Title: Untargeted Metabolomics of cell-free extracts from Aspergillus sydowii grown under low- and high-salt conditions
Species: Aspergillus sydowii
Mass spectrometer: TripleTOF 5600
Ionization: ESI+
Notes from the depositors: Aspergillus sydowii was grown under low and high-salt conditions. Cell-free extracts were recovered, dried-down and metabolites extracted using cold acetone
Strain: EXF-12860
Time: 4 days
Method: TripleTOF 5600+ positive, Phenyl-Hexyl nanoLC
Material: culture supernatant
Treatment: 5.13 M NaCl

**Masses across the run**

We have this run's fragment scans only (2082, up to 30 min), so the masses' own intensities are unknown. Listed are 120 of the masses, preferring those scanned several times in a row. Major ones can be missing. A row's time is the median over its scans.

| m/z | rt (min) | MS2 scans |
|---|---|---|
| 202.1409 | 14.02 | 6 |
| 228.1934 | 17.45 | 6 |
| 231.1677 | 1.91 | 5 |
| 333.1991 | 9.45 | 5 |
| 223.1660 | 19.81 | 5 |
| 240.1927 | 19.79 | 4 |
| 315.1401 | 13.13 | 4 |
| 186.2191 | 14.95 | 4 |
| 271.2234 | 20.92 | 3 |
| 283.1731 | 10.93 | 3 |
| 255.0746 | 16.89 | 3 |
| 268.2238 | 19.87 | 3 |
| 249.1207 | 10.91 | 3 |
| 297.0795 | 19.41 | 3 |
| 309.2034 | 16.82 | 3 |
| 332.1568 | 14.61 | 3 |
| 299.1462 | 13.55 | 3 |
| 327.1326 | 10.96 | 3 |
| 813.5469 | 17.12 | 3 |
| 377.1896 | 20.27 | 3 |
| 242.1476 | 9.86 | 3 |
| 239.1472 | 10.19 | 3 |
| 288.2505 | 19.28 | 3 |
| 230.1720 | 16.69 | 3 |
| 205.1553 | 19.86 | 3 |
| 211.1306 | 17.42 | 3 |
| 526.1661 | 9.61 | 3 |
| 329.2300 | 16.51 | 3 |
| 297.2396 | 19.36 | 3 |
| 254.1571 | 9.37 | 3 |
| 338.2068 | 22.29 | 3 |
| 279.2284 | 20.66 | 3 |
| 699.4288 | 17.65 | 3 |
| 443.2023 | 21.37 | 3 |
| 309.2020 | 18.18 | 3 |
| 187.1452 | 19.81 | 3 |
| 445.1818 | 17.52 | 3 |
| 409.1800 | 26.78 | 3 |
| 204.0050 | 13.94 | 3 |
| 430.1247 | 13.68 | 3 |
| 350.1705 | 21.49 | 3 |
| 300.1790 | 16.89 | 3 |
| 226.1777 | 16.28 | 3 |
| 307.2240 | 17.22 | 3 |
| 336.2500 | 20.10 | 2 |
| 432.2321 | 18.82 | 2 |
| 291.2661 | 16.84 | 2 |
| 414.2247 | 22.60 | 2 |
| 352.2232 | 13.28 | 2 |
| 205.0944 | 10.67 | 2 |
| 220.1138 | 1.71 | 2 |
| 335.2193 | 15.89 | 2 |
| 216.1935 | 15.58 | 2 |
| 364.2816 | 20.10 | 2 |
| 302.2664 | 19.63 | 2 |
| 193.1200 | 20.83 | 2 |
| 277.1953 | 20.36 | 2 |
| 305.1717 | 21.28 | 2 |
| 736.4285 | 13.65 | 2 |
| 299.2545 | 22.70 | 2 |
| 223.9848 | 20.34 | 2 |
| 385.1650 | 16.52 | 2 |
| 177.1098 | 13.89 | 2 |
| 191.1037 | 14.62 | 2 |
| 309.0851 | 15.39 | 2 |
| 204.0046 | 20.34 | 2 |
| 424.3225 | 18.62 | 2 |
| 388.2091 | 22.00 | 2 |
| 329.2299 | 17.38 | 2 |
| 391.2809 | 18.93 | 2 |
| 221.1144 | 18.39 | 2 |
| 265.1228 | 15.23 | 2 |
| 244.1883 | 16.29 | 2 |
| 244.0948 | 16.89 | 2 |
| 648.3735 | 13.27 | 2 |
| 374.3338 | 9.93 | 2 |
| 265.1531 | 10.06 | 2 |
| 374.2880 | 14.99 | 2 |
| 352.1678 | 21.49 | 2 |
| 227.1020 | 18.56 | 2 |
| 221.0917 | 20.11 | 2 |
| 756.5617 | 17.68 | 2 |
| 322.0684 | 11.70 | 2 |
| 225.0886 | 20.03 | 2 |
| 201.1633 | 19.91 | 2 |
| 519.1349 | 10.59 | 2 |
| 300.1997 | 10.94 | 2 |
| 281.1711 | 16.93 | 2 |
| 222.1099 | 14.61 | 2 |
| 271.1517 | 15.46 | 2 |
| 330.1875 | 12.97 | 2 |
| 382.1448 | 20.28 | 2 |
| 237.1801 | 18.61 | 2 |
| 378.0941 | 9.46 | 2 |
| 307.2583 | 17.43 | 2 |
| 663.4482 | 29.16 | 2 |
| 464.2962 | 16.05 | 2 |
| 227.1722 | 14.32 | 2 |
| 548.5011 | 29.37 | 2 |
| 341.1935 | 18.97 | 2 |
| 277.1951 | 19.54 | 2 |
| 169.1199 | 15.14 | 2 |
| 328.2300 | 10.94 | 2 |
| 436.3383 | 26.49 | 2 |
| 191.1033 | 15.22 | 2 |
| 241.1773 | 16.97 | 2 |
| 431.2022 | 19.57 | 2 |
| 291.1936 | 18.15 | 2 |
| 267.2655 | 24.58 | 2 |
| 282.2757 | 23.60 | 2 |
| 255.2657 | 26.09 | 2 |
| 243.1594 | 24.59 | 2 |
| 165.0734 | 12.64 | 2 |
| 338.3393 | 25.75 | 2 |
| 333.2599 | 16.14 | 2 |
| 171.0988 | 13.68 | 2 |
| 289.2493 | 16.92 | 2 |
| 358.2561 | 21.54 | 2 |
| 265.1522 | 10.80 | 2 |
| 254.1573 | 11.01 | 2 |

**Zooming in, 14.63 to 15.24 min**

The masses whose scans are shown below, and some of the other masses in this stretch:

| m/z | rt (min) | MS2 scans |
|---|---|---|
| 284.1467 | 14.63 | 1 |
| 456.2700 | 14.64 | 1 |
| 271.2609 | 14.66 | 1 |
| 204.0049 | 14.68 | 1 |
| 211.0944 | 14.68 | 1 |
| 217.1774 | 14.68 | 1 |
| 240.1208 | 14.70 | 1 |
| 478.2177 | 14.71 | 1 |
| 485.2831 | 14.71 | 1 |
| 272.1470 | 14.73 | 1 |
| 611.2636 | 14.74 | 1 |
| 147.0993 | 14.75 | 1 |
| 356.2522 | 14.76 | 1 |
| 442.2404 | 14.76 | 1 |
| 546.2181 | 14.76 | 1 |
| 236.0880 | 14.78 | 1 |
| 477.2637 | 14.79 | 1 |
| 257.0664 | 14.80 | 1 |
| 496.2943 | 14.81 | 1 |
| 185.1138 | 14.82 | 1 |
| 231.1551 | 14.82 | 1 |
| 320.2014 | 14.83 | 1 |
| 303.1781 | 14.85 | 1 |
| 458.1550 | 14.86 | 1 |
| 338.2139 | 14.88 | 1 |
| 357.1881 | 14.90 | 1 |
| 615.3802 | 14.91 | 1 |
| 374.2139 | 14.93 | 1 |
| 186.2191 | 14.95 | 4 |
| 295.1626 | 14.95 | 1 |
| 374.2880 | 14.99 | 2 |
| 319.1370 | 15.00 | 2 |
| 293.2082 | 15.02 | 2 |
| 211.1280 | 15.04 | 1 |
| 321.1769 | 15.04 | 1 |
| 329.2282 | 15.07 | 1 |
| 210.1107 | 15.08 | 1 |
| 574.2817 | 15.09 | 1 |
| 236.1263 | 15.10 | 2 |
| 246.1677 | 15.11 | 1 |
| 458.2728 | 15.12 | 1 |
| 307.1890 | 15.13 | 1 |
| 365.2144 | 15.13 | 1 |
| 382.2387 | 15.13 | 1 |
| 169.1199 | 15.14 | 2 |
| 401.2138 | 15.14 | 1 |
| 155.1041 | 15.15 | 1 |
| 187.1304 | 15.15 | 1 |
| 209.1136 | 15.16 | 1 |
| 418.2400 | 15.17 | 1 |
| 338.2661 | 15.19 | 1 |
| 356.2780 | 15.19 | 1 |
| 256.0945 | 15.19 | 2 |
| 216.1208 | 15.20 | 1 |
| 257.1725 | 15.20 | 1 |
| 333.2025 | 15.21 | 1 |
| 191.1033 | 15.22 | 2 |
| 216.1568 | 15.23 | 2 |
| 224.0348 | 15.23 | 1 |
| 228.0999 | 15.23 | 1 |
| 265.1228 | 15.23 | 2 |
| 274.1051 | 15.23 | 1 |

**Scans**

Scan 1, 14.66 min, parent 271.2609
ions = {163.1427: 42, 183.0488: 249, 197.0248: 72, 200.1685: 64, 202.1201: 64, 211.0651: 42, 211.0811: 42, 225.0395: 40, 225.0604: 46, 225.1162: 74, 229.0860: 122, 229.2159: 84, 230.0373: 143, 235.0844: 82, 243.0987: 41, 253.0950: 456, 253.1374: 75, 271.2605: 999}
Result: Mass differences fit C3H6 to 229.2159.

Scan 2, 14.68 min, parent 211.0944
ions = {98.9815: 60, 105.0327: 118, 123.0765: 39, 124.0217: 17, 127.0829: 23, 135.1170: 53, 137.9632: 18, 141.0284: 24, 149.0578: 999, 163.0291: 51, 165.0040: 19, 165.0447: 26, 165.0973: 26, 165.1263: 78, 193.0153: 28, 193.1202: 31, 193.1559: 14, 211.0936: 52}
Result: Composition C11H15O4+; not identified further. A better scan would help confirm this.

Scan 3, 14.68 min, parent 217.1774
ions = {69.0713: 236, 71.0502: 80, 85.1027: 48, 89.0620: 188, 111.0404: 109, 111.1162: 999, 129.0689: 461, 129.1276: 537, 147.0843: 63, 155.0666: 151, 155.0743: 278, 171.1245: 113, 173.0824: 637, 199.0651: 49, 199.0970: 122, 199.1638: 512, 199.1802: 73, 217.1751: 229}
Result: Ion formula probably C12H25O3+. This ion alone may not settle the call.

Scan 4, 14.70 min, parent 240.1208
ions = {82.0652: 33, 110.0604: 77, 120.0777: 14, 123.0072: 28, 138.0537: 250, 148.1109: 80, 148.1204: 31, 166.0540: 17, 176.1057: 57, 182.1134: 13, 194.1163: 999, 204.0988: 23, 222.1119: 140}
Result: Likely formula C12H17NO4 ([M+H]+, ion C12H18NO4+). Estimated probability 0.97.
Assigned peaks: 110.0604 C6H8NO+ | 138.0537 C7H8NO2+ | 148.1109 C10H14N+ loss of C2H4O4 | 176.1057 C11H14NO+ loss of CH2O2 + H2O | 194.1163 C11H16NO2+ loss of CH2O2 | 222.1119 C12H16NO3+ loss of H2O

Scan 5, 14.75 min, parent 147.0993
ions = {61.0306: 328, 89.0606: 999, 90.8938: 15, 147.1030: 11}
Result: Likely formula C7H14O3 ([M+H]+, ion C7H15O3+). Estimated probability 0.85.
Ranked candidates for C7H14O3 [M+H]+: 2-ethoxy-2,4-dimethyl-1,3-dioxolane, CCOC1(C)OCC(C)O1, p=0.07 | 2-(ethoxymethyl)-4-methyl-1,3-dioxolane, CCOCC1OCC(C)O1, p=0.07 | 4-ethoxy-2,2-dimethyl-1,3-dioxolane, CCOC1COC(C)(C)O1, p=0.05 | other, p=0.81
Assigned peaks: 89.0606 C4H9O2+ loss of C3H6O | 147.1030 C7H15O3+ (precursor)

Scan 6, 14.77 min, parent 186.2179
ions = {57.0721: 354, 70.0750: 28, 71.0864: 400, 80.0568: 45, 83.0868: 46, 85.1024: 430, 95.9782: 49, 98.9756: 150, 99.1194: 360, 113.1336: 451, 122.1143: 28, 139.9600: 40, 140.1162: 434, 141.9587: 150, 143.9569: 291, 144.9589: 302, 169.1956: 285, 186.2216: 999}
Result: Unknown.

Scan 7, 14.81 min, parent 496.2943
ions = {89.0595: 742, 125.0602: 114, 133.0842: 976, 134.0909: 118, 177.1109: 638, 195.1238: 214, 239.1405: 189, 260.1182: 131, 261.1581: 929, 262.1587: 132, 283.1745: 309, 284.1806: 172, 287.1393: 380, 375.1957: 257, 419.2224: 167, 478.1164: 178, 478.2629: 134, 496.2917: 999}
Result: Small ions: 125.0602 C7H9O2+, 89.0595 C4H9O2+. Possible markers: 89.0595 (polyethylene glycol unit).

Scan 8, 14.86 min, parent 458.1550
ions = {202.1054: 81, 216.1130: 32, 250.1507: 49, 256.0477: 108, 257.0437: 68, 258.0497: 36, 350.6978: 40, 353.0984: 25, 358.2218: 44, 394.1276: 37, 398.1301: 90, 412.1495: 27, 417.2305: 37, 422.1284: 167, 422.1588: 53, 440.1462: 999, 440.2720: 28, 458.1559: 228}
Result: Mass differences fit H2O to 440.1462.

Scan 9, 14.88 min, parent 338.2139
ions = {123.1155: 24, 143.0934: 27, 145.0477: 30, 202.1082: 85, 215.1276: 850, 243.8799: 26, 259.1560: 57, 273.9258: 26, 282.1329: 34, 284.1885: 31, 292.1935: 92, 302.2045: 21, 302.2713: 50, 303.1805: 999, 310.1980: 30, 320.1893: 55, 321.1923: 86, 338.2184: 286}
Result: Likely formula C15H28O7 ([M+NH4]+, ion C15H32NO7+). Estimated probability 0.96.
Ranked candidates for C15H28O7 [M+NH4]+: O=C(O)CCCCCCCC(=O)OCCOCCOCCO (in silico), p=0.20 | O=C(CCCCCCCC(=O)OCCOCCO)OCCO (in silico), p=0.03 | other, p=0.77
Assigned peaks: 303.1805 C15H27O6+ loss of H2O + NH3 | 321.1923 C15H29O7+ loss of NH3 | 338.2184 C15H32NO7+ (precursor)

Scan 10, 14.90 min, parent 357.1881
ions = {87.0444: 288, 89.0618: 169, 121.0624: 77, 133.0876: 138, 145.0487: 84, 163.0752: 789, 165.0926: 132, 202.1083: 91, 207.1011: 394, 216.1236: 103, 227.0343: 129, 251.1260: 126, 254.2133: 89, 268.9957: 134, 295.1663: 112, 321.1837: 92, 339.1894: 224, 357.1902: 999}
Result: Ion formula probably C18H29O7+. Estimated probability 0.79.
Assigned peaks: 87.0444 C4H7O2+ | 145.0487 C6H9O4+ | 163.0752 C10H11O2+ | 207.1011 C12H15O3+ | 251.1260 C14H19O4+ | 357.1902 C18H29O7+ (precursor)

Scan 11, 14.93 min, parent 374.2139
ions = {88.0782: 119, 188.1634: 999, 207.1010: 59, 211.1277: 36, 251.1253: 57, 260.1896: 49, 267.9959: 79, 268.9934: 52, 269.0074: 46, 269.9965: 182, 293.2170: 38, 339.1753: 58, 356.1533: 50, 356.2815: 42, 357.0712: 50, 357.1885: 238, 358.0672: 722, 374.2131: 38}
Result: Ion formula probably C18H32NO7+. This ion alone may not settle the call. Estimated probability 0.70.
Assigned peaks: 188.1634 C10H22NO2+ | 357.1885 C18H29O7+ loss of NH3 | 374.2131 C18H32NO7+ (precursor)

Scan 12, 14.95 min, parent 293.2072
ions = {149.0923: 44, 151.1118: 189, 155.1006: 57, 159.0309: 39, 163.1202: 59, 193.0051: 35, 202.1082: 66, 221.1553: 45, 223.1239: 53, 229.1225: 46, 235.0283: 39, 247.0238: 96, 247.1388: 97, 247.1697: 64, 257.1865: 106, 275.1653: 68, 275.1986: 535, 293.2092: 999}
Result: Ion formula probably C18H29O3+. A better scan would help confirm this. Estimated probability 0.77.
Assigned peaks: 151.1118 C10H15O+ | 247.1697 C16H23O2+ loss of C2H6O | 275.1986 C18H27O2+ loss of H2O | 293.2092 C18H29O3+ (precursor)

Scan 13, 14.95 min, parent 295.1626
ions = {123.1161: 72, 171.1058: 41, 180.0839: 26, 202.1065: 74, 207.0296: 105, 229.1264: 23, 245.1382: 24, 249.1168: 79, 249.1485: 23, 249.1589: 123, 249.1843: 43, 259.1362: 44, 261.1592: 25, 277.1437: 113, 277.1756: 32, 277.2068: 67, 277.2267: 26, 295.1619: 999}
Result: Mass differences fit CH2O2 to 249.1589. Small ions: 123.1161 C9H15+.

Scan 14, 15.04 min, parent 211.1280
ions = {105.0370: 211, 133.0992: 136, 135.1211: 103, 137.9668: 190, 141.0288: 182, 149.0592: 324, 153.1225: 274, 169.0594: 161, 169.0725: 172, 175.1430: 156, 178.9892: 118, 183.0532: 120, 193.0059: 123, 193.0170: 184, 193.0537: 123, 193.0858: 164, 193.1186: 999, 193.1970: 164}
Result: Mass differences fit H2O to 193.1186.

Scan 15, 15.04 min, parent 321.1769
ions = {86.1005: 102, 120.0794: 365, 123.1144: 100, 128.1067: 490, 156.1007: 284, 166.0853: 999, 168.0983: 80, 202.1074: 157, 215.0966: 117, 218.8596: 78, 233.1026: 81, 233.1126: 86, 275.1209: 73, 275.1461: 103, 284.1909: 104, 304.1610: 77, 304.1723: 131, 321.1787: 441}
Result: Ion formula probably C17H25N2O4+. Estimated probability 0.58.
Ranked candidates for C17H24N2O4 [M+H]+: CC(=O)NC(CC(C)C)C(=O)NC(Cc1ccccc1)C(=O)O, p=0.21 | other, p=0.79
Assigned peaks: 128.1067 C7H14NO+ | 156.1007 C8H14NO2+ | 166.0853 C9H12NO2+ | 202.1074 C9H16NO4+ | 321.1787 C17H25N2O4+ (precursor)

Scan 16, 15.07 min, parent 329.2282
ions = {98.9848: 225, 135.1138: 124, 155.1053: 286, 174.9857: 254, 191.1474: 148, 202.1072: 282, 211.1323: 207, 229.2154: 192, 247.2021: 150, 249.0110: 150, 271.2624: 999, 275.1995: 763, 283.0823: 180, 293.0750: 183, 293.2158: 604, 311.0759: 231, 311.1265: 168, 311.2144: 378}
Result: Mass differences fit 3 H2O to 275.1995.

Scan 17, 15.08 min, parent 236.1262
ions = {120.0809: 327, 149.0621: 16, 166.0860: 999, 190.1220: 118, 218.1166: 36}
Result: Ion formula probably C13H18NO3+. Estimated probability 0.81. Class: Carboxylic acids and derivatives.
Ranked candidates for C13H17NO3 [M+H]+: 2-(2-methylpropanoylamino)-3-phenylpropanoic acid, CC(C)C(=O)NC(Cc1ccccc1)C(=O)O, p=0.29 | Phe-C4:0, CCCC(=O)NC(Cc1ccccc1)C(=O)O, p=0.16 | other, p=0.55
Assigned peaks: 120.0809 C8H10N+ | 166.0860 C9H12NO2+ loss of C4H6O | 190.1220 C12H16NO+ loss of CH2O2

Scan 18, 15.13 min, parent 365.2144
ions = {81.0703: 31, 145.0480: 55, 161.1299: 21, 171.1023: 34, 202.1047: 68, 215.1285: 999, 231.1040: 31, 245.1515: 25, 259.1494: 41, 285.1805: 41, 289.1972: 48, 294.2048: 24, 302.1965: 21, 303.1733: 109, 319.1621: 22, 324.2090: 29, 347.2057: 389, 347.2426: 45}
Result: Formula candidates: C18H29N4O4+, score 0.14. Mass differences fit H2O to 347.2057.

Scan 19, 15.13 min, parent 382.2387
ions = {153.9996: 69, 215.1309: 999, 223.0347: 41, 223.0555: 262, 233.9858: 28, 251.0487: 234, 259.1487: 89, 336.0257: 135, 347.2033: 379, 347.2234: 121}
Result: Ion formula probably C17H36NO8+. A better scan would help confirm this. Much of the strong signal is not assigned to this ion.

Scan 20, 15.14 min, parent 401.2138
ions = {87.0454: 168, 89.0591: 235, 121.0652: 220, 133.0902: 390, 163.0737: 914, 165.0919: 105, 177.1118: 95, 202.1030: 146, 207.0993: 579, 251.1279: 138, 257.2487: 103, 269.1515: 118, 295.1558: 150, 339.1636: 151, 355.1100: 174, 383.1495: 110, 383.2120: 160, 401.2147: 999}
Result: Small ions: 165.0919 C10H13O2+, 121.0652 C8H9O+, 89.0591 C4H9O2+. Possible markers: 89.0591 (polyethylene glycol unit).

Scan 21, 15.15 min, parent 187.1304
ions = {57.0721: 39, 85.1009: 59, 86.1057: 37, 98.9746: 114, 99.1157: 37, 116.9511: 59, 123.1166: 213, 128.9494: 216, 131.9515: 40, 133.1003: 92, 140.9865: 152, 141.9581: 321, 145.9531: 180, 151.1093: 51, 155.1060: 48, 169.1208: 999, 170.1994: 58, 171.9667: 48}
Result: Likely formula C10H18O3 ([M+H]+, ion C10H19O3+).

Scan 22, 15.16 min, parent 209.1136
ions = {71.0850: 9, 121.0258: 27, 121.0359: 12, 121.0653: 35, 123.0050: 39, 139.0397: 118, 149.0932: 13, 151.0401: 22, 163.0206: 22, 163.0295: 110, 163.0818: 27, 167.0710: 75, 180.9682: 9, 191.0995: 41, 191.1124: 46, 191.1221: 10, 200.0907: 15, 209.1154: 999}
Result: Elutes with scan 21, and together they fit one molecule, C10H18O3, as [M+H]+ there and [M+Na]+ here. So this ion is probably C10H18NaO3+.

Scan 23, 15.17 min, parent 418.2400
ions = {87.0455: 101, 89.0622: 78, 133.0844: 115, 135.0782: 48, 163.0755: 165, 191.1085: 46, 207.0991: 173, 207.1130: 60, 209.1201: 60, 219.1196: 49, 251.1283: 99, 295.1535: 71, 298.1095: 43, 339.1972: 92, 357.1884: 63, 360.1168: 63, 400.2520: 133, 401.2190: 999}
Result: Ion formula probably C21H32N5O4+. A better scan would help confirm this. Estimated probability 0.60.
Assigned peaks: 163.0755 C10H11O2+ | 207.0991 C10H13N3O2+• | 207.1130 C11H15N2O2+ | 251.1283 C14H19O4+ | 401.2190 C21H29N4O4+ loss of NH3

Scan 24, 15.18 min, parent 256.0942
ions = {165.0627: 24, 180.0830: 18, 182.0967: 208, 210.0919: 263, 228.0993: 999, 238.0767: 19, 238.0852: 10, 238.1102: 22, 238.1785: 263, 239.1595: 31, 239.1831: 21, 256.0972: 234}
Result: Composition C15H14NO3+; not identified further. A better scan would help confirm this.

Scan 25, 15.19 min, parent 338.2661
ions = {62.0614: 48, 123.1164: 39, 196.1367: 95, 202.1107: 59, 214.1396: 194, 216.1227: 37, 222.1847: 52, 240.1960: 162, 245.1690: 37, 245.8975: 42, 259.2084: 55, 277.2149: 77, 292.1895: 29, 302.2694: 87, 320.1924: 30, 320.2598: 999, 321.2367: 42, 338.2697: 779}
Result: Composition C20H36NO3+; not identified further. Estimated probability 0.96.
Assigned peaks: 222.1847 C14H24NO+ | 240.1960 C14H26NO2+ loss of C6H10O | 277.2149 C18H29O2+ loss of C2H7NO | 320.2598 C20H34NO2+ loss of H2O | 338.2697 C20H36NO3+ (precursor)

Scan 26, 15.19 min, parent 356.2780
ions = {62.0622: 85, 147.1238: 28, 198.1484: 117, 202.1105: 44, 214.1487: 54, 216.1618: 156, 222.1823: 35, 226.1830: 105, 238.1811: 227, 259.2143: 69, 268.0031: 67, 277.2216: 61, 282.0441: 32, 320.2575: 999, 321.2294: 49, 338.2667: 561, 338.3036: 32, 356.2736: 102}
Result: Ion formula probably C20H38NO4+. A better scan would help confirm this. Estimated probability 0.89.
Assigned peaks: 198.1484 C11H20NO2+ | 238.1811 C14H24NO2+ | 320.2575 C20H34NO2+ loss of 2 H2O | 338.2667 C20H36NO3+ loss of H2O

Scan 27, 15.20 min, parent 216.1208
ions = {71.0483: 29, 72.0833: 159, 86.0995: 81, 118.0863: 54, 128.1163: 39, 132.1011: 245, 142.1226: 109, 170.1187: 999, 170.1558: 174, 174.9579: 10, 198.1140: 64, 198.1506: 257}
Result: Mass differences fit C2H2O3 to 142.1226. Small ions: 118.0863 C5H12NO2+.

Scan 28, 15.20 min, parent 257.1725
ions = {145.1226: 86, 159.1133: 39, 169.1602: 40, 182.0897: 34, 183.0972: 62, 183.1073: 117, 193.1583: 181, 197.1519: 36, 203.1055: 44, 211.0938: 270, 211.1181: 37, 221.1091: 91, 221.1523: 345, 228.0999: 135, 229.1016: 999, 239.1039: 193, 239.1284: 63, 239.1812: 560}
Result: Composition C14H25O4+; not identified further. A better scan would help confirm this. Much of the strong signal is not assigned to this ion.

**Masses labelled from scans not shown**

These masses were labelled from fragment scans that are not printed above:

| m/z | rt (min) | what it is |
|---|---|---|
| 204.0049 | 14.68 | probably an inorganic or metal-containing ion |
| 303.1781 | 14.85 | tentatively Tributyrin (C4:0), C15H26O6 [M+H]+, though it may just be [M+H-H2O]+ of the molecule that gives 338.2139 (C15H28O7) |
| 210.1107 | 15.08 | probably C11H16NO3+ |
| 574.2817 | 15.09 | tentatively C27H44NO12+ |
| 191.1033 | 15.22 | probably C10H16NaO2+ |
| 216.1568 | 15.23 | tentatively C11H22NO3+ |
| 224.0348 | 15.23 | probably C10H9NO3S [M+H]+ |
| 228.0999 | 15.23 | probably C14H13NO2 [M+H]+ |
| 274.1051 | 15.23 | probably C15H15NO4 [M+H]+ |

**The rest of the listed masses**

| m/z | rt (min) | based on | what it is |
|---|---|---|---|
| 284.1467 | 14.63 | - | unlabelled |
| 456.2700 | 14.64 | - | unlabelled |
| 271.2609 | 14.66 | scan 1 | unlabelled |
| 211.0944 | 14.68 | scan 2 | probably C11H15O4+ |
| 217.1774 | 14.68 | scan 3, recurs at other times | tentatively C12H25O3+ (perhaps background, or a peak's tail) |
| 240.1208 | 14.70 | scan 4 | probably C12H17NO4 [M+H]+ |
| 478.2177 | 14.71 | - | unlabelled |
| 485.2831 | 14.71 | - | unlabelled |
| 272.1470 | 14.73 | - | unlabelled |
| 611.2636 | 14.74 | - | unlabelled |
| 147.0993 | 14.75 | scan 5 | probably C7H14O3 [M+H]+ |
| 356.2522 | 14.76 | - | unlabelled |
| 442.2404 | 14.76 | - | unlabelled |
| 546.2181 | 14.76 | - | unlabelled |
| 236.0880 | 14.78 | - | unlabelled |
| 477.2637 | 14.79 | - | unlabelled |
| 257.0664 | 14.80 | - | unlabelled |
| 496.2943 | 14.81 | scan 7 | unlabelled |
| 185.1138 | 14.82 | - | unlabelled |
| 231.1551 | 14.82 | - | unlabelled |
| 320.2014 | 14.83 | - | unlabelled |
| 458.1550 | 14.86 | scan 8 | unlabelled |
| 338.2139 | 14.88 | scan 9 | probably C15H28O7 [M+NH4]+ |
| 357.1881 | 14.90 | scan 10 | tentatively C18H29O7+ |
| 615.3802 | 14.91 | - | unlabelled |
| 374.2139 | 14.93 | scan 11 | tentatively C18H32NO7+ |
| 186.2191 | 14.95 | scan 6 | unlabelled |
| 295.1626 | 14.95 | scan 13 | unlabelled |
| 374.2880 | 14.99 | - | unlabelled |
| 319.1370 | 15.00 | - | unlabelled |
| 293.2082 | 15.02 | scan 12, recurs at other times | tentatively C18H29O3+ (perhaps background, or a peak's tail) |
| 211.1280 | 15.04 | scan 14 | unlabelled |
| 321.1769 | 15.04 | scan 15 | tentatively C17H25N2O4+ |
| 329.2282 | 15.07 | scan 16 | unlabelled |
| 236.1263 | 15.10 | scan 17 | tentatively C13H18NO3+ |
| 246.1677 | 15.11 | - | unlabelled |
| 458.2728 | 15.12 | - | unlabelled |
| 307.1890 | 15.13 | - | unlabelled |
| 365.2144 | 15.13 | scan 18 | unlabelled |
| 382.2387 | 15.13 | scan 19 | tentatively C17H36NO8+ (the spectrum may be mixed) |
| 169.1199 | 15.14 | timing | probably [M+H-H2O]+ of the molecule that gives 187.1304 (C10H18O3) |
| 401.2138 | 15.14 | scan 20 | unlabelled |
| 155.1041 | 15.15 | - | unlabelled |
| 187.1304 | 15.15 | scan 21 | probably C10H18O3 [M+H]+ |
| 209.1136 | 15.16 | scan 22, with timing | probably [M+Na]+ of the molecule that gives 187.1304 (C10H18O3) |
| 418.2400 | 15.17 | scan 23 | tentatively C21H32N5O4+ |
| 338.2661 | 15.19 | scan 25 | C20H36NO3+ |
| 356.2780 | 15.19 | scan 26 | tentatively C20H38NO4+ |
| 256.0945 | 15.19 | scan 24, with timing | probably [M+H-H2O]+ of the molecule that gives 274.1051 (C15H15NO4) |
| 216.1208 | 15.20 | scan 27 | unlabelled |
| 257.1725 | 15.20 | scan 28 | probably C14H25O4+ (the spectrum may be mixed) |
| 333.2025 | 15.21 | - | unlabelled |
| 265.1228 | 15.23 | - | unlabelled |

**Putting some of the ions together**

- At 15.15 min, 3 masses probably come from one molecule, C10H18O3: 187.1304 [M+H]+, 209.1136 [M+Na]+ and 169.1199 [M+H-H2O]+.
- At 15.23 min, 2 masses probably come from one molecule, C15H15NO4: 274.1051 [M+H]+ and 256.0945 [M+H-H2O]+.